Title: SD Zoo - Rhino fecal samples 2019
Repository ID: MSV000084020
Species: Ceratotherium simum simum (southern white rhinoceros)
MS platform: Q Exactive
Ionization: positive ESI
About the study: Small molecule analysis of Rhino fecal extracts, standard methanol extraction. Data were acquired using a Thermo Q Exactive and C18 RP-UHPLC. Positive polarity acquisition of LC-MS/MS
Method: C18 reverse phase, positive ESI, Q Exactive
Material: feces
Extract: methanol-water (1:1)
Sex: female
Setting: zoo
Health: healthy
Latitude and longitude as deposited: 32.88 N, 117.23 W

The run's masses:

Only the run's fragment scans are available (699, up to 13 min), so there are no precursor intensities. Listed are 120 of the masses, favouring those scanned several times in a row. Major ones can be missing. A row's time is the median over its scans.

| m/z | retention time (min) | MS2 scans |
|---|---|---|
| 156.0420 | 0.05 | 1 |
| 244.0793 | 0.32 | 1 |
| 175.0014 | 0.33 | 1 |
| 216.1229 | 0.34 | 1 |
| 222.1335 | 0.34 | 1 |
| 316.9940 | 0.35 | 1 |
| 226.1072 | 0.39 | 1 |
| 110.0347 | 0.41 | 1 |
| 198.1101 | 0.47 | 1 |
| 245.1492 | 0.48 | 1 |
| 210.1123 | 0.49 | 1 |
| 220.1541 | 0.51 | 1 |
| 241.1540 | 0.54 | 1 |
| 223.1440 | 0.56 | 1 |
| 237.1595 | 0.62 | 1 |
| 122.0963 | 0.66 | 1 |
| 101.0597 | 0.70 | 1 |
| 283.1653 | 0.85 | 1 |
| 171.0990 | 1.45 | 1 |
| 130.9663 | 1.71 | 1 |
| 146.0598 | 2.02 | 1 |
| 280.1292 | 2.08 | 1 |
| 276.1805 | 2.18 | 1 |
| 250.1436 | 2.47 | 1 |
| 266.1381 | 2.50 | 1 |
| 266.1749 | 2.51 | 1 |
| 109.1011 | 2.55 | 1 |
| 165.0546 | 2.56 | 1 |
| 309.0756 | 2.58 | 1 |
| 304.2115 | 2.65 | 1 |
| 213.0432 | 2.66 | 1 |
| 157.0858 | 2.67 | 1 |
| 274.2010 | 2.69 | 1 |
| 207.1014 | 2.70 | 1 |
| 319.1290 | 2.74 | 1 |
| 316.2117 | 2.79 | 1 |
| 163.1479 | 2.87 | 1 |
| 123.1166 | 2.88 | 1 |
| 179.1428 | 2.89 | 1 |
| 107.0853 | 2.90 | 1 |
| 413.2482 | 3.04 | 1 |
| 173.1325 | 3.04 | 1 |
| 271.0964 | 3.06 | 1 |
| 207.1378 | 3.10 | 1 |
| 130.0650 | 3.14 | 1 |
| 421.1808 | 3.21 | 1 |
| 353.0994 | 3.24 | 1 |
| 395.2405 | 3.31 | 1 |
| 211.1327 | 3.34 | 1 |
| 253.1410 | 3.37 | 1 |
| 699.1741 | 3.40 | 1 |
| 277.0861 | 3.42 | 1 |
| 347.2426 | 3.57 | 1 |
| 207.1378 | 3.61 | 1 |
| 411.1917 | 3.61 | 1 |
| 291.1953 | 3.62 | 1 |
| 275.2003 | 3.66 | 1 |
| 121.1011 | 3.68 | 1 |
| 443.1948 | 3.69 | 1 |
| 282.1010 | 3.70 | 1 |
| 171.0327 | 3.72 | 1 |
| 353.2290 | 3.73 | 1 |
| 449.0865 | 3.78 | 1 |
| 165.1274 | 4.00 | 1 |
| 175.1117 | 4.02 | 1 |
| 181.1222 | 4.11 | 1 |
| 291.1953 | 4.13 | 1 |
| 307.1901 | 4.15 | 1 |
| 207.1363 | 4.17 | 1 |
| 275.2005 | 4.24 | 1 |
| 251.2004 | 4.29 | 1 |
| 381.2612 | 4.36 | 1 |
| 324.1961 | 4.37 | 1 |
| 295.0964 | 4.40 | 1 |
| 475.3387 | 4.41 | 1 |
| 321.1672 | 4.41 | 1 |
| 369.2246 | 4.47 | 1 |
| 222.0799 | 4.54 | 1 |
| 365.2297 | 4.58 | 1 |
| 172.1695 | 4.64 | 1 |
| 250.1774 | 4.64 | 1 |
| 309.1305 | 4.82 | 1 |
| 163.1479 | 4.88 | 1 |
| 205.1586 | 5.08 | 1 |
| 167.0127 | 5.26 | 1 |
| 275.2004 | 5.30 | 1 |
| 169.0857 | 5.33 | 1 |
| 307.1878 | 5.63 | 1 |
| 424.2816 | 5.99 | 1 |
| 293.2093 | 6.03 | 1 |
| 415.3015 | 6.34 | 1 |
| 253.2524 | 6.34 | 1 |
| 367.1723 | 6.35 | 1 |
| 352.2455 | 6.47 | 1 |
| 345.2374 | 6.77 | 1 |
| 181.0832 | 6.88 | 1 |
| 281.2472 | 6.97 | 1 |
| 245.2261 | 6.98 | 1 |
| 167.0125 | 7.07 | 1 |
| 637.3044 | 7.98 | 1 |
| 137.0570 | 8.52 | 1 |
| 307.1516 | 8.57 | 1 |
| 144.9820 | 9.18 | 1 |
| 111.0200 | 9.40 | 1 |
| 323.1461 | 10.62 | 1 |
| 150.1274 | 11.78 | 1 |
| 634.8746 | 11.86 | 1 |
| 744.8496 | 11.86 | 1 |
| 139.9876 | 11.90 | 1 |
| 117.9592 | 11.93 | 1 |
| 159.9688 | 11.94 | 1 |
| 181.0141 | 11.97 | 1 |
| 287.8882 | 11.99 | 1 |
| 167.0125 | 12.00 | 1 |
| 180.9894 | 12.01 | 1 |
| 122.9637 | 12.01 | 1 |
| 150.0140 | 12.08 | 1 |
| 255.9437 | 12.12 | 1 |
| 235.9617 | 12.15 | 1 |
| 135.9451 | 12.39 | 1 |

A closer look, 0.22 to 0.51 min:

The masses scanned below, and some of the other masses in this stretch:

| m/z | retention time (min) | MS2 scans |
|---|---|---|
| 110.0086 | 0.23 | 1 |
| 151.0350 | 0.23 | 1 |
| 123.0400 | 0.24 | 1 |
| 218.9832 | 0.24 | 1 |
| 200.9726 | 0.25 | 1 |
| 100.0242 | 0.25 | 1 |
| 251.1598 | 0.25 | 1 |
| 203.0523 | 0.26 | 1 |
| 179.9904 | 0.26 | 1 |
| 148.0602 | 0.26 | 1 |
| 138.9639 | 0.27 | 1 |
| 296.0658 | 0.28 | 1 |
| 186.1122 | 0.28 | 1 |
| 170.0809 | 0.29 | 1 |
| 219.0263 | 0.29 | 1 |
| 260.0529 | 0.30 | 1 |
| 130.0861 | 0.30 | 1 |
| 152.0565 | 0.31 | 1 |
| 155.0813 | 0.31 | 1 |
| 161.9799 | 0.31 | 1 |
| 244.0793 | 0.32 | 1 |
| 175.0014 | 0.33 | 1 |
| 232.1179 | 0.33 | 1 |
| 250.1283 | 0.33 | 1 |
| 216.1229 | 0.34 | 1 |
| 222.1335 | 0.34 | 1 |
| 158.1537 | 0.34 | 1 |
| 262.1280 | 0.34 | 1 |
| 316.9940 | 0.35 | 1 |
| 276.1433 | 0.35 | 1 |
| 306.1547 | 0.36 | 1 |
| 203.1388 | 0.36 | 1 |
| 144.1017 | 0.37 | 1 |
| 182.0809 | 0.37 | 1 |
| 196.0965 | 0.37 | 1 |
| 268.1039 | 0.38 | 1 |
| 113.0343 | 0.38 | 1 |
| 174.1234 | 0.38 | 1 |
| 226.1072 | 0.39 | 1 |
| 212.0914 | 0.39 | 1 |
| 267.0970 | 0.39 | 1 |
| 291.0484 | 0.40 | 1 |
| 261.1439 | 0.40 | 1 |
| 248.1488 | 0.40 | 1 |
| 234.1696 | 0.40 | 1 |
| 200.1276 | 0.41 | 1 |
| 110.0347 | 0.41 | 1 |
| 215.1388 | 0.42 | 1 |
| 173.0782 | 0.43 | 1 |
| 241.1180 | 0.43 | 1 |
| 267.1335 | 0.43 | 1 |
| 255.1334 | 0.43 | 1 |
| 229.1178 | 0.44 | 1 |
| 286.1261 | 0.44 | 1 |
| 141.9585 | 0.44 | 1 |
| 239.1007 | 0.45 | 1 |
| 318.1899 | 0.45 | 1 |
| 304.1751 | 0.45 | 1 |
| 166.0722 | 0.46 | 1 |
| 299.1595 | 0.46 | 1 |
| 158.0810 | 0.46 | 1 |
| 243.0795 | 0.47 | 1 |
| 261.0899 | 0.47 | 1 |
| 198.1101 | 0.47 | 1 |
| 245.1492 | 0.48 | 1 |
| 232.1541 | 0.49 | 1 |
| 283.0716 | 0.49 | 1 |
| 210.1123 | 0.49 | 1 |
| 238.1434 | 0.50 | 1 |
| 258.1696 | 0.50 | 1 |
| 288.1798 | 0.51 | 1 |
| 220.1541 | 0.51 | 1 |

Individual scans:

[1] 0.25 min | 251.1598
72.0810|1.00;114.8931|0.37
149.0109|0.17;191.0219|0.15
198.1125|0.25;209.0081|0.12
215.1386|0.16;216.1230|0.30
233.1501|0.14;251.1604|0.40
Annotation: Ion C10H23N2O5+, likely [M+H]+ of C10H22N2O5; structure open. Estimated probability 0.97. Likely class: Organooxygen compounds.
Assigned peaks: 72.0810 C4H10N+; 198.1125 C10H16NO3+ (loss of 2 H2O + NH3); 215.1386 C10H19N2O3+ (loss of 2 H2O); 216.1230 C10H18NO4+ (loss of H2O + NH3); 233.1501 C10H21N2O4+ (loss of H2O); 251.1604 precursor
Structure candidates for C10H22N2O5 [M+H]+, most likely first: NCCCCNCC(=O)C(O)C(O)C(O)CO (in silico), p=0.08; NCCCCNCC1(O)OCC(O)C(O)C1O (in silico), p=0.05; NCCCCNCC1(O)OC(CO)C(O)C1O (in silico), p=0.04; none of these, p=0.83

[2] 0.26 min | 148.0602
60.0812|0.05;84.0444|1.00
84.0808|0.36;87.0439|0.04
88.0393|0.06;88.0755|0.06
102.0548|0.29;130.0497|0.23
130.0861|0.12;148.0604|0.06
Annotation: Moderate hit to glutamic acid, NC(CCC(=O)O)C(=O)O; C5H9NO4 as [M+H]+. The formula is firmer than the structure.
Assigned peaks: 84.0444 C4H6NO+ (loss of CH2O2 + H2O); 102.0548 C4H8NO2+ (loss of CH2O2); 130.0497 C5H8NO3+ (loss of H2O); 148.0604 precursor

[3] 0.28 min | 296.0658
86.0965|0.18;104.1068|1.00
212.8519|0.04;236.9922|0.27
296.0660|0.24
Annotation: Best structure, with high confidence: Glycero-3-phosphocholine, C[N+](C)(C)CCOP(=O)([O-])OCC(O)CO (C8H20NO6P, [M+K]+). Estimated probability 0.95. Likely class: Glycerophospholipids.
Assigned peaks: 86.0965 C5H12N+; 104.1068 C5H14NO+ choline; 236.9922 C5H11KO6P+ (loss of C3H9N); 296.0660 precursor
Structure candidates for C8H20NO6P [M+K]+, most likely first: Glycero-3-phosphocholine, C[N+](C)(C)CCOP(=O)([O-])OCC(O)CO, p=0.95; none of these, p=0.05

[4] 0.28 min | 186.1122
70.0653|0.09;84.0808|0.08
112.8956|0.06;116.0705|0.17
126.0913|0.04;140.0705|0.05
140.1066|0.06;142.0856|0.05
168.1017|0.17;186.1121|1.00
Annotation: The ion is C9H16NO3+. Estimated probability 1.00.
Assigned peaks: 70.0653 C4H8N+; 84.0808 C5H10N+; 116.0705 C5H10NO2+ (loss of C4H6O); 126.0913 C7H12NO+ (loss of C2H4O2); 140.0705 C7H10NO2+ (loss of C2H6O); 140.1066 C8H14NO+ (loss of CH2O2); 142.0856 C7H12NO2+ (loss of C2H4O); 168.1017 C9H14NO2+ (loss of H2O); 186.1121 precursor

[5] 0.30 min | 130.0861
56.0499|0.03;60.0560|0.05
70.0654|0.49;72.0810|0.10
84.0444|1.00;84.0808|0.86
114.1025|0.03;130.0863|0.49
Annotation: The ion is C6H12NO2+. Estimated probability 1.00. Likely class: Carboxylic acids and derivatives.
Assigned peaks: 70.0654 C4H8N+ (loss of C2H4O2); 72.0810 C4H10N+ (loss of C2H2O2); 84.0444 C4H6NO+ (loss of C2H6O); 84.0808 C5H10N+ (loss of CH2O2); 130.0863 precursor

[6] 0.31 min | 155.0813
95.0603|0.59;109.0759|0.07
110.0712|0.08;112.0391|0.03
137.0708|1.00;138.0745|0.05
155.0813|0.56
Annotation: Ion C7H11N2O2+, likely [M+H]+ of C7H10N2O2; structure open. Estimated probability 0.99.
Assigned peaks: 95.0603 C5H7N2+ (loss of C2H4O2); 109.0759 C6H9N2+ (loss of CH2O2); 137.0708 C7H9N2O+ (loss of H2O); 155.0813 precursor
Structure candidates for C7H10N2O2 [M+H]+, most likely first: 3-(1-methylimidazol-4-yl)propanoic acid, Cn1cnc(CCC(=O)O)c1, p=0.10; none of these, p=0.90

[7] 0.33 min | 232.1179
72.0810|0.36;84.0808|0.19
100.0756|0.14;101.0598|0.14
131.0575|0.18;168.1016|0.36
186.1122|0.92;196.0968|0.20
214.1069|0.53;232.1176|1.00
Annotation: The ion is C10H18NO5+. Estimated probability 0.99. Likely class: Carboxylic acids and derivatives.
Assigned peaks: 72.0810 C4H10N+; 84.0808 C5H10N+; 100.0756 C5H10NO+; 101.0598 C5H9O2+; 168.1016 C9H14NO2+ (loss of CH2O2 + H2O); 186.1122 C9H16NO3+ (loss of CH2O2); 196.0968 C10H14NO3+ (loss of 2 H2O); 214.1069 C10H16NO4+ (loss of H2O); 232.1176 precursor

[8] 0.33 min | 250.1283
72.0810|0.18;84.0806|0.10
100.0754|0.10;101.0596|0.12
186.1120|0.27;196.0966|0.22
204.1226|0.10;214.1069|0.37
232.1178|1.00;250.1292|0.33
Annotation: Ion C10H20NO6+, likely [M+H]+ of C10H19NO6; structure open. Estimated probability 0.94.
Assigned peaks: 72.0810 C4H10N+; 84.0806 C5H10N+; 100.0754 C5H10NO+; 101.0596 C5H9O2+; 186.1120 C9H16NO3+ (loss of CH2O2 + H2O); 196.0966 C10H14NO3+ (loss of 3 H2O); 204.1226 C9H18NO4+ (loss of CH2O2); 214.1069 C10H16NO4+ (loss of 2 H2O); 232.1178 C10H18NO5+ (loss of H2O); 250.1292 precursor
Structure candidates for C10H19NO6 [M+H]+, most likely first: CC(C)C(NCC1(O)OCC(O)C1O)C(=O)O (in silico), p=0.12; CC(C)C(NCC(=O)C(O)C(O)CO)C(=O)O, p=0.08; none of these, p=0.80

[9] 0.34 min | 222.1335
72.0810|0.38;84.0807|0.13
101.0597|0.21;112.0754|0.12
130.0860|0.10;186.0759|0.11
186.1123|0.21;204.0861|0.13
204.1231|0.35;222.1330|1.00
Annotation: Ion C9H20NO5+, likely [M+H]+ of C9H19NO5; structure open. Estimated probability 0.99.
Assigned peaks: 72.0810 C4H10N+; 84.0807 C5H10N+; 101.0597 C5H9O2+; 112.0754 C6H10NO+; 130.0860 C6H12NO2+ (loss of C3H8O3); 186.1123 C9H16NO3+ (loss of 2 H2O); 204.1231 C9H18NO4+ (loss of H2O); 222.1330 precursor
Structure candidates for C9H19NO5 [M+H]+, most likely first: O=C(O)CCCCNCC(O)C(O)CO (in silico), p=0.17; O=C(O)CCCCNC(CO)(CO)CO, p=0.06; OCCC(CCO)=NC(CO)(CO)CO, p=0.03; none of these, p=0.74

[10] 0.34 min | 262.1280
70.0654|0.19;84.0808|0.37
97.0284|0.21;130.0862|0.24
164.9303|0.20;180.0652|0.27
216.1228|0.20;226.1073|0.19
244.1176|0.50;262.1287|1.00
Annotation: The ion is C11H20NO6+. Estimated probability 0.95.
Assigned peaks: 70.0654 C4H8N+; 84.0808 C5H10N+; 97.0284 C5H5O2+; 130.0862 C6H12NO2+; 180.0652 C9H10NO3+; 216.1228 C10H18NO4+ (loss of CH2O2); 226.1073 C11H16NO4+ (loss of 2 H2O); 244.1176 C11H18NO5+ (loss of H2O); 262.1287 precursor
Structure candidates for C11H21NO7 [M+H-H2O]+, most likely first: CC(C)C(NCC(=O)C(O)C(O)C(O)CO)C(=O)O, p=0.09; N-(1-Deoxy-1-fructosyl)valine, CC(C)C(NCC1(O)OC(CO)C(O)C1O)C(=O)O, p=0.04; none of these, p=0.87

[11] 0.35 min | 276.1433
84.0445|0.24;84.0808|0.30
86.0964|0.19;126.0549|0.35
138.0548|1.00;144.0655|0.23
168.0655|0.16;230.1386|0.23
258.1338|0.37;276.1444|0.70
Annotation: The ion is C12H22NO6+. Estimated probability 1.00.
Assigned peaks: 84.0445 C4H6NO+; 84.0808 C5H10N+; 86.0964 C5H12N+; 126.0549 C6H8NO2+; 138.0548 C7H8NO2+; 144.0655 C6H10NO3+; 230.1386 C11H20NO4+ (loss of CH2O2); 258.1338 C12H20NO5+ (loss of H2O); 276.1444 precursor
Structure candidates for C12H23NO7 [M+H-H2O]+, most likely first: CC(C)CC(NC(C=O)C(O)C(O)C(O)CO)C(=O)O, p=0.24; CC(C)CC(NCC(=O)C(O)C(O)C(O)CO)C(=O)O, p=0.06; none of these, p=0.70

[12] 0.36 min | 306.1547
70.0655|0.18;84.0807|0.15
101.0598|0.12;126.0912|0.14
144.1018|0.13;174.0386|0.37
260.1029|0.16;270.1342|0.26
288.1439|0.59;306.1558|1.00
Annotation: The ion is C13H24NO7+. Estimated probability 0.98.
Assigned peaks: 70.0655 C4H8N+; 84.0807 C5H10N+; 101.0598 C5H9O2+; 126.0912 C7H12NO+; 144.1018 C7H14NO2+; 174.0386 C6H8NO5+; 270.1342 C13H20NO5+ (loss of 2 H2O); 288.1439 C13H22NO6+ (loss of H2O); 306.1558 precursor

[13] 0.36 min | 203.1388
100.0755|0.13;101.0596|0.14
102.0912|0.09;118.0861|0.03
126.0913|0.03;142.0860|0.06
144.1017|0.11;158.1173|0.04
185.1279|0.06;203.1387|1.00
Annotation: The ion is C9H19N2O3+. Estimated probability 0.99.
Assigned peaks: 100.0755 C5H10NO+; 101.0596 C5H9O2+; 102.0912 C5H12NO+; 118.0861 C5H12NO2+ (loss of C4H7NO); 126.0913 C7H12NO+ (loss of C2H7NO2); 142.0860 C7H12NO2+ (loss of C2H7NO); 144.1017 C7H14NO2+ (loss of C2H5NO); 158.1173 C8H16NO2+ (loss of CH3NO); 185.1279 C9H17N2O2+ (loss of H2O); 203.1387 precursor

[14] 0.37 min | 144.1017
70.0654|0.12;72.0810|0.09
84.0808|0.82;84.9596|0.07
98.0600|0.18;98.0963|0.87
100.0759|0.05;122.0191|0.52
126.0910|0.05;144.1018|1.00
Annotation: The ion is C7H14NO2+. Estimated probability 1.00.
Assigned peaks: 70.0654 C4H8N+ (loss of C3H6O2); 72.0810 C4H10N+ (loss of C3H4O2); 84.0808 C5H10N+ (loss of C2H4O2); 98.0600 C5H8NO+ (loss of C2H6O); 98.0963 C6H12N+ (loss of CH2O2); 100.0759 C5H10NO+ (loss of C2H4O); 126.0910 C7H12NO+ (loss of H2O); 144.1018 precursor

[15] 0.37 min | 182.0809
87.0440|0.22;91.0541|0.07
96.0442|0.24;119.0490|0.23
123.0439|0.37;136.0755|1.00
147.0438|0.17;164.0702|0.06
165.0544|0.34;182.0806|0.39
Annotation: Formula C9H11NO3, ion [M+H]+. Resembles Tyrosine (NC(Cc1ccc(O)cc1)C(=O)O) but not peak for peak; possibly an isomer.
Assigned peaks: 91.0541 C7H7+ (loss of C2H5NO3); 119.0490 C8H7O+ (loss of CH5NO2); 123.0439 C7H7O2+ (loss of C2H5NO); 136.0755 C8H10NO+ (loss of CH2O2); 147.0438 C9H7O2+ (loss of H2O + NH3); 165.0544 C9H9O3+ (loss of NH3); 182.0806 precursor

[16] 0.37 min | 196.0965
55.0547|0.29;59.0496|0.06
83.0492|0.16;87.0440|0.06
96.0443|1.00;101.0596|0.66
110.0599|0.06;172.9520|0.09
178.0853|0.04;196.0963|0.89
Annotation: The ion is C10H14NO3+. Estimated probability 0.99.
Assigned peaks: 55.0547 C4H7+; 59.0496 C3H7O+; 83.0492 C5H7O+; 87.0440 C4H7O2+; 96.0443 C5H6NO+; 101.0596 C5H9O2+ (loss of C5H5NO); 110.0599 C6H8NO+ (loss of C4H6O2); 178.0853 C10H12NO2+ (loss of H2O); 196.0963 precursor

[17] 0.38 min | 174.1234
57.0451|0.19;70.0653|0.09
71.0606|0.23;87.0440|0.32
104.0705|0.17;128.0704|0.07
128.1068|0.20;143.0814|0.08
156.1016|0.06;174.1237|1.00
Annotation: Ion C7H16N3O2+, likely [M+H]+ of C7H15N3O2; structure open. Estimated probability 0.91. Likely class: Carboxylic acids and derivatives.
Assigned peaks: 57.0451 C2H5N2+; 70.0653 C4H8N+; 71.0606 C3H7N2+; 87.0440 C4H7O2+ (loss of C3H9N3); 104.0705 C4H10NO2+ (loss of C3H6N2); 128.0704 C6H10NO2+ (loss of CH6N2); 143.0814 C6H11N2O2+ (loss of CH5N); 174.1237 precursor
Structure candidates for C7H15N3O2 [M+H]+, most likely first: CN=C(NC)NCCCC(=O)O (in silico), p=0.21; none of these, p=0.79

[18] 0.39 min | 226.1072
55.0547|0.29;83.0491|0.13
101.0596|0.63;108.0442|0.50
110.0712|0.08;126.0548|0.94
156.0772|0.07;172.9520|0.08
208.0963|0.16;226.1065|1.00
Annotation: The ion is C11H16NO4+. Estimated probability 1.00.
Assigned peaks: 55.0547 C4H7+; 83.0491 C5H7O+; 101.0596 C5H9O2+; 108.0442 C6H6NO+; 126.0548 C6H8NO2+; 208.0963 C11H14NO3+ (loss of H2O); 226.1065 precursor

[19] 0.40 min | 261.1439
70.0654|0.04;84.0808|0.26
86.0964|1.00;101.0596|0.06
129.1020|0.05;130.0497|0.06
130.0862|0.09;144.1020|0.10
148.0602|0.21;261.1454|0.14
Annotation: Ion C11H21N2O5+, likely [M+H]+ of C11H20N2O5; structure open. Estimated probability 0.98. Likely class: Carboxylic acids and derivatives.
Assigned peaks: 70.0654 C4H8N+; 84.0808 C5H10N+; 86.0964 C5H12N+; 101.0596 C5H9O2+; 129.1020 C6H13N2O+; 130.0497 C5H8NO3+; 130.0862 C6H12NO2+; 144.1020 C7H14NO2+; 148.0602 C5H10NO4+; 261.1454 precursor
Structure candidates for C11H20N2O5 [M+H]+, most likely first: Leu-Glu, CC(C)CC(N)C(=O)NC(CCC(=O)O)C(=O)O, p=0.11; Isoleucylglutamate, CCC(C)C(N)C(=O)NC(CCC(=O)O)C(=O)O, p=0.05; none of these, p=0.84

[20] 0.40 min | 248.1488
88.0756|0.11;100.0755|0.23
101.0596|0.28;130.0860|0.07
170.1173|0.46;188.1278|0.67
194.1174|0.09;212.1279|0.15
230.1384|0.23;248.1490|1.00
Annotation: Ion C11H22NO5+, likely [M+H]+ of C11H21NO5; structure open. Estimated probability 0.99.
Assigned peaks: 88.0756 C4H10NO+; 100.0755 C5H10NO+; 101.0596 C5H9O2+; 130.0860 C6H12NO2+; 170.1173 C9H16NO2+ (loss of C2H6O3); 188.1278 C9H18NO3+ (loss of C2H4O2); 194.1174 C11H16NO2+ (loss of 3 H2O); 212.1279 C11H18NO3+ (loss of 2 H2O); 230.1384 C11H20NO4+ (loss of H2O); 248.1490 precursor

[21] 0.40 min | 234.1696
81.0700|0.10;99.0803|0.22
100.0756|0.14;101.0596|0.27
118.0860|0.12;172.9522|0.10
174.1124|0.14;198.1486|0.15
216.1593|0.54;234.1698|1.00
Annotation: Ion C11H24NO4+, likely [M+H]+ of C11H23NO4; structure open. Estimated probability 0.72.
Assigned peaks: 81.0700 C6H9+; 99.0803 C6H11O+; 100.0756 C5H10NO+; 101.0596 C5H9O2+; 118.0860 C5H12NO2+; 174.1124 C8H16NO3+ (loss of C3H8O); 198.1486 C11H20NO2+ (loss of 2 H2O); 216.1593 C11H22NO3+ (loss of H2O); 234.1698 precursor

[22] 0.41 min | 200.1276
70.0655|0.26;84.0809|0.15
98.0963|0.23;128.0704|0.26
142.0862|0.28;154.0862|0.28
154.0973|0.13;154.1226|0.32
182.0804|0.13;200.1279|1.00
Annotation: The ion is C10H18NO3+. Estimated probability 0.99.
Assigned peaks: 70.0655 C4H8N+; 84.0809 C5H10N+; 98.0963 C6H12N+; 128.0704 C6H10NO2+ (loss of C4H8O); 142.0862 C7H12NO2+ (loss of C3H6O); 154.0862 C8H12NO2+ (loss of C2H6O); 154.1226 C9H16NO+ (loss of CH2O2); 200.1279 precursor

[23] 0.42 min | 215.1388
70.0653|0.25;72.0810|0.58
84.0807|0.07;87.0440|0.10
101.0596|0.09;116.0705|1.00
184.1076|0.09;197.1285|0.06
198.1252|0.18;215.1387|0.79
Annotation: C10H18N2O3, [M+H]+: Valylproline or an isomer (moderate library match). C(=O)(O)C1CCCN1C(=O)C(N)C(C)C. (Carboxylic acids and derivatives).
Assigned peaks: 70.0653 C4H8N+; 72.0810 C4H10N+; 84.0807 C5H10N+; 116.0705 C5H10NO2+ (loss of C5H9NO); 215.1387 precursor

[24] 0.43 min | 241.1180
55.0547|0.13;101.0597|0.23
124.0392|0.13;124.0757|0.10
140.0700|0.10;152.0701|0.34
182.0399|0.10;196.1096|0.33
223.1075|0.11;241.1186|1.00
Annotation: The ion is C11H17N2O4+. Estimated probability 0.91.
Assigned peaks: 55.0547 C4H7+; 101.0597 C5H9O2+; 124.0392 C6H6NO2+; 124.0757 C7H10NO+; 140.0700 C7H10NO2+; 152.0701 C8H10NO2+ (loss of C3H7NO2); 223.1075 C11H15N2O3+ (loss of H2O); 241.1186 precursor

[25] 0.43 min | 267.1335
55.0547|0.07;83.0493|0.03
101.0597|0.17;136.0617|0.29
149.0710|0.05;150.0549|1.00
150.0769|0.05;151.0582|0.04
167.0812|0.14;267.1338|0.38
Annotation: The ion is C13H19N2O4+. This ion alone may not settle the call. Estimated probability 0.96.
Assigned peaks: 55.0547 C4H7+; 101.0597 C5H9O2+; 149.0710 C8H9N2O+; 150.0549 C8H8NO2+; 150.0769 C5H12NO4+; 167.0812 C8H11N2O2+; 267.1338 precursor

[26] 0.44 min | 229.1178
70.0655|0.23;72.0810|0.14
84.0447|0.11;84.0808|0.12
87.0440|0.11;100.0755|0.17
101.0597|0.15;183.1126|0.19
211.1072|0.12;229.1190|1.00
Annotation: The ion is C10H17N2O4+. Estimated probability 1.00.
Assigned peaks: 70.0655 C4H8N+; 72.0810 C4H10N+; 84.0447 C4H6NO+; 84.0808 C5H10N+; 87.0440 C4H7O2+; 100.0755 C5H10NO+; 101.0597 C5H9O2+; 183.1126 C9H15N2O2+ (loss of CH2O2); 211.1072 C10H15N2O3+ (loss of H2O); 229.1190 precursor

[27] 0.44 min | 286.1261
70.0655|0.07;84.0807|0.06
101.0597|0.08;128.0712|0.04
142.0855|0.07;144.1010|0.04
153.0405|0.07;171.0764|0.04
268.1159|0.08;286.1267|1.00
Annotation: Ion C11H21NNaO6+, likely [M+Na]+ of C11H21NO6; structure open. This ion alone may not settle the call. Estimated probability 0.91.
Assigned peaks: 70.0655 C4H8N+; 84.0807 C5H10N+; 101.0597 C5H9O2+; 128.0712 C6H10NO2+; 142.0855 C7H12NO2+; 144.1010 C7H14NO2+; 268.1159 C11H19NNaO5+ (loss of H2O); 286.1267 precursor

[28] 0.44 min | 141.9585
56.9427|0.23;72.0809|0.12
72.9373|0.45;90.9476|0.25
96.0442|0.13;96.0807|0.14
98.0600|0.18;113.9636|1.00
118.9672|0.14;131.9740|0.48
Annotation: Reads as iron adduct ion (FeC3H4NO2+). Estimated probability 0.97.

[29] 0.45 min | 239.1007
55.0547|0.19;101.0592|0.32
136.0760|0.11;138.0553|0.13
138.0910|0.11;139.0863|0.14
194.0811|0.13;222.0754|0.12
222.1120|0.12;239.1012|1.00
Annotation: Losses from the precursor: NH3 to 222.0754. By mass alone: 139.0863 C7H11N2O+, 138.0910 C8H12NO+, 101.0592 C5H9O2+, 55.0547 C4H7+. Candidate ion formulas, none certain: C9H16N2NaO4+, score 0.13.

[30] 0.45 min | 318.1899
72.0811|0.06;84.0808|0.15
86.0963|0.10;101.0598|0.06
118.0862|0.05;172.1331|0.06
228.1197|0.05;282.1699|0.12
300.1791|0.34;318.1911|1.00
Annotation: Ion formula probably C15H28NO6+. This scan alone may not settle the call. Estimated probability 0.70.
Assigned peaks: 72.0811 C4H10N+; 84.0808 C5H10N+; 86.0963 C5H12N+; 101.0598 C5H9O2+; 118.0862 C5H12NO2+; 172.1331 C9H18NO2+; 282.1699 C15H24NO4+ (loss of 2 H2O); 318.1911 precursor
Structure candidates for C15H27NO6 [M+H]+, most likely first: CC(C)C(O)(C(=O)OCC1CC[N+]2([O-])CCC(O)C12)C(C)O, p=0.15; CC(C)C(O)(C(=O)OC1CC[N+]2([O-])CCC(CO)C12)C(C)O, p=0.10; none of these, p=0.75

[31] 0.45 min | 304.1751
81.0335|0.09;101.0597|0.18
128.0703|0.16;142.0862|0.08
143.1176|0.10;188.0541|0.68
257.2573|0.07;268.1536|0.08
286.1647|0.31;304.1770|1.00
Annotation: The ion is C14H26NO6+. This scan alone may not settle the call.

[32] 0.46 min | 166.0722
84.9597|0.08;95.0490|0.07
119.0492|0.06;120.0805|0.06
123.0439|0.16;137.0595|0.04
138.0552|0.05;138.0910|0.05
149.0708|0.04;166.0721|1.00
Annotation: Ion formula probably C6H8N5O+.

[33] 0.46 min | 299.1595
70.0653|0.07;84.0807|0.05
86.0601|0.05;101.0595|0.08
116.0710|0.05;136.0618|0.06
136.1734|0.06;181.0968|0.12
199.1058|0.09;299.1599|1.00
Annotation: The ion is C14H23N2O5+. This scan alone may not settle the call. Estimated probability 0.94.
Assigned peaks: 70.0653 C4H8N+; 84.0807 C5H10N+; 86.0601 C4H8NO+; 101.0595 C5H9O2+; 116.0710 C5H10NO2+; 181.0968 C9H13N2O2+; 299.1599 precursor

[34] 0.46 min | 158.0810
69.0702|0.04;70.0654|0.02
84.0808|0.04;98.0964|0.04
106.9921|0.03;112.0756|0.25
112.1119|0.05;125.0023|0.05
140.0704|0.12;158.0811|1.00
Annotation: Ion C7H12NO3+, likely [M+H]+ of C7H11NO3; structure open. Estimated probability 0.83.
Assigned peaks: 69.0702 C5H9+ (loss of C2H3NO3); 70.0654 C4H8N+ (loss of C3H4O3); 84.0808 C5H10N+ (loss of C2H2O3); 112.0756 C6H10NO+ (loss of CH2O2); 140.0704 C7H10NO2+ (loss of H2O); 158.0811 precursor

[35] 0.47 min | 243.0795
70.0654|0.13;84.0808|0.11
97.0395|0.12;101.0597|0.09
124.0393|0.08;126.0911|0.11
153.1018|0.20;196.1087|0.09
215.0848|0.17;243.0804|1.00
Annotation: Ion C10H15N2O3S+, likely [M+H]+ of C10H14N2O3S; structure open. Estimated probability 0.86.
Assigned peaks: 70.0654 C4H8N+; 84.0808 C5H10N+; 97.0395 C4H5N2O+; 101.0597 C5H9O2+; 124.0393 C6H6NO2+; 126.0911 C7H12NO+; 153.1018 C8H13N2O+ (loss of C2H2O2S); 215.0848 C9H15N2O2S+ (loss of CO); 243.0804 precursor
Structure candidates for C10H14N2O3S [M+H]+, most likely first: alpha-Dehydrobiotin, O=C(O)C=CCCC1SCC2NC(=O)NC21, p=0.25; none of these, p=0.75

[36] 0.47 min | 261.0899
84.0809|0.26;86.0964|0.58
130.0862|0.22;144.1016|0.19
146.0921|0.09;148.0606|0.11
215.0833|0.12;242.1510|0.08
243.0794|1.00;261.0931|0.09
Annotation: Ion C10H17N2O4S+, likely [M+H]+ of C10H16N2O4S; structure open. Estimated probability 0.95.
Assigned peaks: 84.0809 C5H10N+; 86.0964 C5H12N+; 130.0862 C6H12NO2+; 144.1016 C7H14NO2+; 148.0606 C5H10NO4+; 243.0794 C10H15N2O3S+ (loss of H2O); 261.0931 precursor
Structure candidates for C10H16N2O4S [M+H]+, most likely first: Biotin sulfoxide, O=C(O)CCCCC1C2NC(=O)NC2C[S+]1[O-], p=0.50; O=C(O)CCCCC1SC(O)C2NC(=O)NC12, p=0.04; O=C(O)CCCCC1SCC2(O)NC(=O)NC12, p=0.03; O=C(O)CSCC(=O)NC1CCCCNC1=O, p=0.03; none of these, p=0.40

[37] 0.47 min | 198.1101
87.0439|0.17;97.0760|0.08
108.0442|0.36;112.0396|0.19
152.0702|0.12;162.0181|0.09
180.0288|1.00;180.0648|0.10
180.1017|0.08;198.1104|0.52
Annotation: The ion is C8H17NNaO3+. This ion alone may not settle the call.

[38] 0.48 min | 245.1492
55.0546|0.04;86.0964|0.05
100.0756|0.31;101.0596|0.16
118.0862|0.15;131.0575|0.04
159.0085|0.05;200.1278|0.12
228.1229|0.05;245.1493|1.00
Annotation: The ion is C11H21N2O4+. Estimated probability 1.00.
Assigned peaks: 55.0546 C4H7+; 86.0964 C5H12N+; 100.0756 C5H10NO+; 101.0596 C5H9O2+; 118.0862 C5H12NO2+; 200.1278 C10H18NO3+ (loss of CH3NO); 228.1229 C11H18NO4+ (loss of NH3); 245.1493 precursor

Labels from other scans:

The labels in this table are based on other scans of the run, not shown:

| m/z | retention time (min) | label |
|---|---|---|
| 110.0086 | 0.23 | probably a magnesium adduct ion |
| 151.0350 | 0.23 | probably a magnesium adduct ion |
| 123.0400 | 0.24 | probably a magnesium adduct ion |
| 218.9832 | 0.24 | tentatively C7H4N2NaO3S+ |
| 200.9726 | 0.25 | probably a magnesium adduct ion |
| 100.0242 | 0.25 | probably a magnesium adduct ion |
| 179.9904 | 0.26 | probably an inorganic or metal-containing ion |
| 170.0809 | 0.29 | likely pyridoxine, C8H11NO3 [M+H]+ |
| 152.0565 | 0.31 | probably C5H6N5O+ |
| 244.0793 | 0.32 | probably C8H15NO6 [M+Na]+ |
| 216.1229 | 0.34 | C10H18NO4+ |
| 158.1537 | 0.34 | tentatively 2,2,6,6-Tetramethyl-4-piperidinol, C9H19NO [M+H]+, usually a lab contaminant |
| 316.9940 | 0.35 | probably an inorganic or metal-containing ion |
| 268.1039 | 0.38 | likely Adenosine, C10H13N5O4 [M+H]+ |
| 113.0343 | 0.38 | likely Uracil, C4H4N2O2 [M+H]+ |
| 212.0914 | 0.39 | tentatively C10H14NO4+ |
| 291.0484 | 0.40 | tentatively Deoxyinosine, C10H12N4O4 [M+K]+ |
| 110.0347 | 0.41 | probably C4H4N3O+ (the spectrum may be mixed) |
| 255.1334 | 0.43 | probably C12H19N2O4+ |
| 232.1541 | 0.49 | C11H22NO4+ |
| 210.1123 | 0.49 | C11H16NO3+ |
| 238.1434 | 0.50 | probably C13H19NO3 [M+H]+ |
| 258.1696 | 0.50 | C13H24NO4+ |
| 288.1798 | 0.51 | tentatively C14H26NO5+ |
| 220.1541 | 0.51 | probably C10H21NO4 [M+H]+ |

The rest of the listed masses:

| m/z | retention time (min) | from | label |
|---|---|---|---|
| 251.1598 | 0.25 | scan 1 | probably C10H22N2O5 [M+H]+ |
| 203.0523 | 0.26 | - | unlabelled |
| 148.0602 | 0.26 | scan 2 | tentatively glutamic acid or an isomer, C5H9NO4 [M+H]+ |
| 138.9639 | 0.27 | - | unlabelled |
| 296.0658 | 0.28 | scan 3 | Glycero-3-phosphocholine, C8H20NO6P [M+K]+ |
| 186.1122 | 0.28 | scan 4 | C9H16NO3+ |
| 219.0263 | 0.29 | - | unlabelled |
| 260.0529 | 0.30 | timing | probably [M+K]+ of the molecule that gives 244.0793 (C8H15NO6) |
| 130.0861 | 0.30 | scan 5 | C6H12NO2+ |
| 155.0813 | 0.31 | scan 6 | probably C7H10N2O2 [M+H]+ |
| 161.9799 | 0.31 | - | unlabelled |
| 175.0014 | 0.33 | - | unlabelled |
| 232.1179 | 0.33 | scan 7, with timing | probably [M+H-H2O]+ of the molecule that gives 250.1283 (C10H19NO6) |
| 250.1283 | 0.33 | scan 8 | probably C10H19NO6 [M+H]+ |
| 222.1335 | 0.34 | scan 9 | probably C9H19NO5 [M+H]+ |
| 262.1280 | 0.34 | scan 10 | C11H20NO6+ |
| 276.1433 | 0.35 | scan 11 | C12H22NO6+ |
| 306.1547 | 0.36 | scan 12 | C13H24NO7+ |
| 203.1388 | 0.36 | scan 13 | C9H19N2O3+ |
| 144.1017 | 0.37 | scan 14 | C7H14NO2+ |
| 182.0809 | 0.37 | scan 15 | tentatively Tyrosine or an isomer, C9H11NO3 [M+H]+ |
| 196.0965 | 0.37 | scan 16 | C10H14NO3+ |
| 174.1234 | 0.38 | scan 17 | probably C7H15N3O2 [M+H]+ |
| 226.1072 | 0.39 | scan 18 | C11H16NO4+ |
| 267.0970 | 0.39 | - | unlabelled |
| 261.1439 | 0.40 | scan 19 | probably C11H20N2O5 [M+H]+ |
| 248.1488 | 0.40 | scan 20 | probably C11H21NO5 [M+H]+ |
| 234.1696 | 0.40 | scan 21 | probably C11H23NO4 [M+H]+ |
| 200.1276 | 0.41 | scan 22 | C10H18NO3+ |
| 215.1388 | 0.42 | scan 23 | tentatively Valylproline or an isomer, C10H18N2O3 [M+H]+ |
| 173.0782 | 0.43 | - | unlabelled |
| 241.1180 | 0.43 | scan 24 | C11H17N2O4+ |
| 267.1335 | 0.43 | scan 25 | probably C13H19N2O4+ |
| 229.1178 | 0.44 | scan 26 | C10H17N2O4+ |
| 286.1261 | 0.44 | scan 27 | probably C11H21NO6 [M+Na]+ |
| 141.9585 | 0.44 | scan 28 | probably an iron adduct ion |
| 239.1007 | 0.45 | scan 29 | unlabelled |
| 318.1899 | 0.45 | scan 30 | tentatively C15H28NO6+ |
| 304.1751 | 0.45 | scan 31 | probably C14H26NO6+ |
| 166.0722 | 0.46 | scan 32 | tentatively C6H8N5O+ |
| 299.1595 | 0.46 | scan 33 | probably C14H23N2O5+ |
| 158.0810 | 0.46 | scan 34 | probably C7H11NO3 [M+H]+ |
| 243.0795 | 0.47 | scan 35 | probably C10H14N2O3S [M+H]+ |
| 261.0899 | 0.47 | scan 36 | probably C10H16N2O4S [M+H]+ |
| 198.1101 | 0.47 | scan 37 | probably C8H17NNaO3+ |
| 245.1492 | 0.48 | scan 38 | C11H21N2O4+ |
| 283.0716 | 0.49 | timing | probably [M+Na]+ of the molecule that gives 261.0899 (C10H16N2O4S) |

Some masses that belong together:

- At 0.32 min, 2 masses probably come from one molecule, C8H15NO6: 244.0793 [M+Na]+ and 260.0529 [M+K]+.
- At 0.33 min, 2 masses probably come from one molecule, C10H19NO6: 250.1283 [M+H]+ and 232.1179 [M+H-H2O]+.
- At 0.47 min, 2 masses probably come from one molecule, C10H16N2O4S: 261.0899 [M+H]+ and 283.0716 [M+Na]+.